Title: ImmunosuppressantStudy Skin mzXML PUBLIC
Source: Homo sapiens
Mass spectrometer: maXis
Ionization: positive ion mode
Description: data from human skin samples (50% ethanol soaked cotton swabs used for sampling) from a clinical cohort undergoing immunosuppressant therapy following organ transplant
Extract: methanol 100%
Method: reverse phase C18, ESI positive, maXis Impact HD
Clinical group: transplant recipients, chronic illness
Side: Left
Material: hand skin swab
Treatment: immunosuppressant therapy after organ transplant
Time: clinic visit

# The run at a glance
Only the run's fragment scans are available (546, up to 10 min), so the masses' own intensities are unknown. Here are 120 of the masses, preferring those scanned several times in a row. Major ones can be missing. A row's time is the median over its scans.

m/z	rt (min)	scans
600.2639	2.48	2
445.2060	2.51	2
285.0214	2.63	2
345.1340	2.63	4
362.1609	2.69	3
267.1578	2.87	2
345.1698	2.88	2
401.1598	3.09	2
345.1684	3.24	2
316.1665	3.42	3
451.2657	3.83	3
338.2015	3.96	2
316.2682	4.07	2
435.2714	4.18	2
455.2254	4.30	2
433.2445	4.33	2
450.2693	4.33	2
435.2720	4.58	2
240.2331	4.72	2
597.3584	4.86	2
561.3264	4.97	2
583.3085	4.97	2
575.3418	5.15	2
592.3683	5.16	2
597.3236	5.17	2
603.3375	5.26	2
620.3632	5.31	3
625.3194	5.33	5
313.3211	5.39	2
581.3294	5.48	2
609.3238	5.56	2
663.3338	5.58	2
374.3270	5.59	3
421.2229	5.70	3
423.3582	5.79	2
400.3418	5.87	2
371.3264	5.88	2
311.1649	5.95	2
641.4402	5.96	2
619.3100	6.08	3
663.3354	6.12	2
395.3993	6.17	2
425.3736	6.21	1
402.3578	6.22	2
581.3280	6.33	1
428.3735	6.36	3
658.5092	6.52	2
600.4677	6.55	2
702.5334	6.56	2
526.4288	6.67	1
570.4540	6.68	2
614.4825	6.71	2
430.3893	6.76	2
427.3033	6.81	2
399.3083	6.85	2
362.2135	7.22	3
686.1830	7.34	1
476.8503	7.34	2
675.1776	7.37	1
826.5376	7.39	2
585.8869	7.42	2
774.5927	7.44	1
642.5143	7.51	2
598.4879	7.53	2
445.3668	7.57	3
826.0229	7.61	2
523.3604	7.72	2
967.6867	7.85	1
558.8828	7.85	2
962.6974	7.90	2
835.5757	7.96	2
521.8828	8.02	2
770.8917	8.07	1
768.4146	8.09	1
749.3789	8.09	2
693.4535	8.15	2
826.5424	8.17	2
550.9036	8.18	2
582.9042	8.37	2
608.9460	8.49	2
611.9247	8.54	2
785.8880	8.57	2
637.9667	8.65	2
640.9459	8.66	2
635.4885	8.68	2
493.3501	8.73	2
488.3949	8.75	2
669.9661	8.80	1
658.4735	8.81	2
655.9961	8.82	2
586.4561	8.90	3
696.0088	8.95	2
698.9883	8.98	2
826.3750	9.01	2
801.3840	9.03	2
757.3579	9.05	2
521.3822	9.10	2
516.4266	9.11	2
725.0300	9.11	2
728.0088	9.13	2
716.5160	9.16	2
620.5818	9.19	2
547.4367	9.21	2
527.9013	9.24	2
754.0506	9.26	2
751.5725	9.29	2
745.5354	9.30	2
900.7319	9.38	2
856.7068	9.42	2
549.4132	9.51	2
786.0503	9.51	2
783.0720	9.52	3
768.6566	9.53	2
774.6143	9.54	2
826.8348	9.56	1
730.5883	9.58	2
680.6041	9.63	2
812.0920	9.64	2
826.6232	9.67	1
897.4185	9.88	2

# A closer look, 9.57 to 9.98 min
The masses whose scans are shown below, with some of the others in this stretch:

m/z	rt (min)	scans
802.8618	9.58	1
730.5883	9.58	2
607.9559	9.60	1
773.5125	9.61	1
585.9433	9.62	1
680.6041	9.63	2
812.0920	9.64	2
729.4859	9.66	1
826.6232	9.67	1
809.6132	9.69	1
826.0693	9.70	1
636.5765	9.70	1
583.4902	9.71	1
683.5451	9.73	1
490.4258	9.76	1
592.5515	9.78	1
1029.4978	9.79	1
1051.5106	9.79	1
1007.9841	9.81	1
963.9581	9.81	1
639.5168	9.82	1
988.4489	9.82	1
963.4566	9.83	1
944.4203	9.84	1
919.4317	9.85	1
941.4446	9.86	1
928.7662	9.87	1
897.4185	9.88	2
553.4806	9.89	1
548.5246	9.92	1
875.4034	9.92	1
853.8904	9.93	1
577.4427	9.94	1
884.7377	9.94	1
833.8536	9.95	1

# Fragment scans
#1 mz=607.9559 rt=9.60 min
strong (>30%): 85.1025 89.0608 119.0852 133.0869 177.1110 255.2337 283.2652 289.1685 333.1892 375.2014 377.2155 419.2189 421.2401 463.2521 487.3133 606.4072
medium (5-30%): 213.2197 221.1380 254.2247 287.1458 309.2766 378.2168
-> Low-mass fragments fit 119.0852 C9H11+, 89.0608 C4H9O2+. Often a marker: 89.0608 (polyethylene glycol unit); isomers are possible.

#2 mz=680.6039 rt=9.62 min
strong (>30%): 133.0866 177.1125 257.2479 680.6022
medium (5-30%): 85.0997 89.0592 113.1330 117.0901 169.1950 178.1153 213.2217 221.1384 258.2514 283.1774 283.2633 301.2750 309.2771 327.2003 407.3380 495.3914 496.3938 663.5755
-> Neutral losses: NH3 to 663.5755. Fragment formulas: 495.3914 C26H55O8+, 257.2479 C16H33O2+. [M+NH4]+ of C38H78O8; a weak lead is CCCCCCCCCCCCOCCOCCOCCOCCOCCOCCOCCOCCCCCCCCCCCC or something close to it. Class: Organooxygen compounds.

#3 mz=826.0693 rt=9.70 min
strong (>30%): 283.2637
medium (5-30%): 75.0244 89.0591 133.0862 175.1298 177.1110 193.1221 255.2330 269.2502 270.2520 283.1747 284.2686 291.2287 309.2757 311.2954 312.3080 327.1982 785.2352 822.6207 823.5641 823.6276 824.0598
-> Low-mass fragments fit 89.0591 C4H9O2+.

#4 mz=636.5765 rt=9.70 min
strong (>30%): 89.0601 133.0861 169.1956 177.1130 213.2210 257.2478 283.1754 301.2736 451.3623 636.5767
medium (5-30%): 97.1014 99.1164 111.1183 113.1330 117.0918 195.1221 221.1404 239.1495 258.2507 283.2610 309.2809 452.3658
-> Assigned ions: 451.3623 C24H51O7+, 283.1754 C12H27O7+, 257.2478 C16H33O2+. [M+NH4]+ of C36H74O7; a weak lead is CCCCCCCCCCCCOCCOCCOCCOCCOCCOCCOCCCCCCCCCCCC or something close to it. Class: Organooxygen compounds.
Chance of each structure for C36H74O7 [M+NH4]+:
- CCCCCCCCCCCCOCCOCCOCCOCCOCCOCCOCCCCCCCCCCCC 0.41
- not listed 0.59

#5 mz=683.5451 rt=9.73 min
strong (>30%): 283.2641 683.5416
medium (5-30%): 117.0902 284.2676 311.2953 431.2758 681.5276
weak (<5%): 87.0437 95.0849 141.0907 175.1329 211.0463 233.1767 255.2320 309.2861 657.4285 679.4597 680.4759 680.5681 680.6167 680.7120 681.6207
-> Tentative composition C40H75O8+.
Chance of each structure for C40H74O8 [M+H]+:
- CCCCCCCCCCCCCCCCCC(=O)OC(=O)C(=O)C(O)C(O)OC(=O)CCCCCCCCCCCCCCCCC 0.10
- 3,4-bis(hexadecoxycarbonyl)hexanedioic acid, CCCCCCCCCCCCCCCCOC(=O)C(CC(=O)O)C(CC(=O)O)C(=O)OCCCCCCCCCCCCCCCC 0.04
- not listed 0.86

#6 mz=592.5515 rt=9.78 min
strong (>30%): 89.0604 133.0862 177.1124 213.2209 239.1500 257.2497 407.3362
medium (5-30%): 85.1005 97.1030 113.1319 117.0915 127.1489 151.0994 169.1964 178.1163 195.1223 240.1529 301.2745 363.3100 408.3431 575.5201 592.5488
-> Assigned product ions: 407.3362 C22H47O6+, 239.1500 C10H23O6+. Likely formula C34H70O6 ([M+NH4]+, ion C34H74NO6+).
Chance of each structure for C34H70O6 [M+NH4]+:
- CCCCCCCCCCCCOCCOCCOCCOCCOCCOCCCCCCCCCCCC 0.49
- not listed 0.51

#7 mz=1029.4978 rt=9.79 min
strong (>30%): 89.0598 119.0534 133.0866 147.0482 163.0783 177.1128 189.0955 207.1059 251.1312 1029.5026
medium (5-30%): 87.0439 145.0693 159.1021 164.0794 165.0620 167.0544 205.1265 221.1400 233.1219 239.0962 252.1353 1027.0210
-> Low-mass fragments fit 159.1021 C8H15O3+, 89.0598 C4H9O2+, 87.0439 C4H7O2+. Often a marker: 89.0598 (polyethylene glycol unit); isomers are possible.

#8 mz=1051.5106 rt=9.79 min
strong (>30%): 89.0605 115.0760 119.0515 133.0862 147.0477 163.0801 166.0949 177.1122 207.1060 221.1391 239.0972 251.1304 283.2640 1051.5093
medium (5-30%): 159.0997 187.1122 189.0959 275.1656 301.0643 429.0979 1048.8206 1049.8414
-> Low-mass fragments fit 115.0760 C6H11O2+, 89.0605 C4H9O2+. Often a marker: 89.0605 (polyethylene glycol unit); isomers are possible.

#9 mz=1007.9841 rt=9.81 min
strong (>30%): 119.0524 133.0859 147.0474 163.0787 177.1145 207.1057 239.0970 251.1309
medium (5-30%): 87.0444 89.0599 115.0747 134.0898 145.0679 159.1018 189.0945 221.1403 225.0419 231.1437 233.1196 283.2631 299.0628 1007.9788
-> Low-mass fragments fit 89.0599 C4H9O2+, 87.0444 C4H7O2+. Often a marker: 89.0599 (polyethylene glycol unit); isomers are possible.

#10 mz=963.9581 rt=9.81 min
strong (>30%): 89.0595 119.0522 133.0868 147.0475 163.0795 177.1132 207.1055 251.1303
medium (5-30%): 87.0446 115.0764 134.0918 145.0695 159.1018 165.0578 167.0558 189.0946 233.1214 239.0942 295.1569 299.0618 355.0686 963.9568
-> Low-mass fragments fit 115.0764 C6H11O2+, 89.0595 C4H9O2+, 87.0446 C4H7O2+. Often a marker: 89.0595 (polyethylene glycol unit); isomers are possible.

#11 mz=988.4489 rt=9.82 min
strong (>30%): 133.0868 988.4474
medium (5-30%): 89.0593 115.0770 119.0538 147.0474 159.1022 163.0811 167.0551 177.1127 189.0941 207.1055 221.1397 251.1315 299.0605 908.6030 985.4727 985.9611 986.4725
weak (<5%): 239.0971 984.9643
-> Low-mass fragments fit 159.1022 C8H15O3+, 89.0593 C4H9O2+. Often a marker: 89.0593 (polyethylene glycol unit); isomers are possible.

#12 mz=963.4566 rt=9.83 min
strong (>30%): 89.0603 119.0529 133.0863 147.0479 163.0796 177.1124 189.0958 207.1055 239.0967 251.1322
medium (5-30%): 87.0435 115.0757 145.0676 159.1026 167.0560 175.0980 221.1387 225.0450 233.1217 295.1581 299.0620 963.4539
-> Low-mass fragments fit 159.1026 C8H15O3+, 115.0757 C6H11O2+, 89.0603 C4H9O2+, 87.0435 C4H7O2+. Often a marker: 89.0603 (polyethylene glycol unit); isomers are possible.

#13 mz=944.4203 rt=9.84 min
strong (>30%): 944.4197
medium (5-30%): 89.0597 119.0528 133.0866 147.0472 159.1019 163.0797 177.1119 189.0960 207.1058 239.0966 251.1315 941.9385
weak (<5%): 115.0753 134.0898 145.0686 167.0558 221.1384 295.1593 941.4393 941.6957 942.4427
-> Low-mass fragments fit 159.1019 C8H15O3+, 89.0597 C4H9O2+. Often a marker: 89.0597 (polyethylene glycol unit); isomers are possible.

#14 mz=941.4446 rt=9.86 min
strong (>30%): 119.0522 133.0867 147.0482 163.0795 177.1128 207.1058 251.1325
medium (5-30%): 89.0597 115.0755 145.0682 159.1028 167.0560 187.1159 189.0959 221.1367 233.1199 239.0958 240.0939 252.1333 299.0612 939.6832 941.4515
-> Low-mass fragments fit 89.0597 C4H9O2+. Often a marker: 89.0597 (polyethylene glycol unit); isomers are possible.

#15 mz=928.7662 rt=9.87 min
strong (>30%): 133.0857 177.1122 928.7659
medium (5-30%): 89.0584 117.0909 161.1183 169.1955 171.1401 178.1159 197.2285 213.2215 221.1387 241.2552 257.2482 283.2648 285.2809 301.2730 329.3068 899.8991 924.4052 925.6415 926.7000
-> Fragment formulas: 257.2482 C16H33O2+, 117.0909 C6H13O2+. Likely formula C50H102O13 ([M+NH4]+, ion C50H106NO13+). Class: Organooxygen compounds.
Chance of each structure for C50H102O13 [M+NH4]+:
- CCCCCCCCCCCCCCOCCOCCOCCOCCOCCOCCOCCOCCOCCOCCOCCOCCOCCCCCCCCCCCC (in silico) 0.17
- not listed 0.83

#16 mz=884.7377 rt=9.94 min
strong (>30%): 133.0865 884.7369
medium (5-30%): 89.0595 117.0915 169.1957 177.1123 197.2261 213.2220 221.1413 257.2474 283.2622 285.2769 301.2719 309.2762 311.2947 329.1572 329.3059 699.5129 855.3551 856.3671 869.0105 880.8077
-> The ion is C48H102NO12+. Class: Organooxygen compounds. This scan alone may not settle the call.

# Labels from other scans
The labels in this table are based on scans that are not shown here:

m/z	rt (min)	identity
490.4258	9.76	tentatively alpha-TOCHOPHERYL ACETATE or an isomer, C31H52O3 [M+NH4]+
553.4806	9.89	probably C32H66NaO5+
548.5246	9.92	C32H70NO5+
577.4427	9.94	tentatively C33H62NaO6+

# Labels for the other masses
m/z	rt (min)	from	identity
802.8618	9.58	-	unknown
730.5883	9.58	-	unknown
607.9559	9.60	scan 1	unknown
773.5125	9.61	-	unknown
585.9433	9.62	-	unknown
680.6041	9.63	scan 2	tentatively CCCCCCCCCCCCOCCOCCOCCOCCOCCOCCOCCOCCCCCCCCCCCC or an isomer, C38H78O8 [M+NH4]+, usually a lab contaminant
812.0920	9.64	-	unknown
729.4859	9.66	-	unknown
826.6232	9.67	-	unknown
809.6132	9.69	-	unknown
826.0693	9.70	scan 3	unknown
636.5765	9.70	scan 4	tentatively CCCCCCCCCCCCOCCOCCOCCOCCOCCOCCOCCCCCCCCCCCC or an isomer, C36H74O7 [M+NH4]+, usually a lab contaminant
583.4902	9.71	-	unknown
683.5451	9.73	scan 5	tentatively C40H75O8+
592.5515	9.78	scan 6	probably C34H70O6 [M+NH4]+
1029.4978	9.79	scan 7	unknown
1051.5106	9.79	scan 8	unknown
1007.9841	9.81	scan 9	unknown
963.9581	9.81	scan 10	unknown
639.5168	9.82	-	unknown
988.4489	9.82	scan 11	unknown
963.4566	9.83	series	probably a PEG-type polymer or detergent, in a series with steps of C2H4O
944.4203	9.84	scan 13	unknown
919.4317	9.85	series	probably a PEG-type polymer or detergent, in a series with steps of C2H4O
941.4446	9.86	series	probably a PEG-type polymer or detergent, in a series with steps of C2H4O
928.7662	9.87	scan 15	probably C50H102O13 [M+NH4]+
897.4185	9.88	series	probably a PEG-type polymer or detergent, in a series with steps of C2H4O
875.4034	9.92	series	probably a PEG-type polymer or detergent, in a series with steps of C2H4O
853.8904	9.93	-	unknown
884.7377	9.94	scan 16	probably C48H102NO12+
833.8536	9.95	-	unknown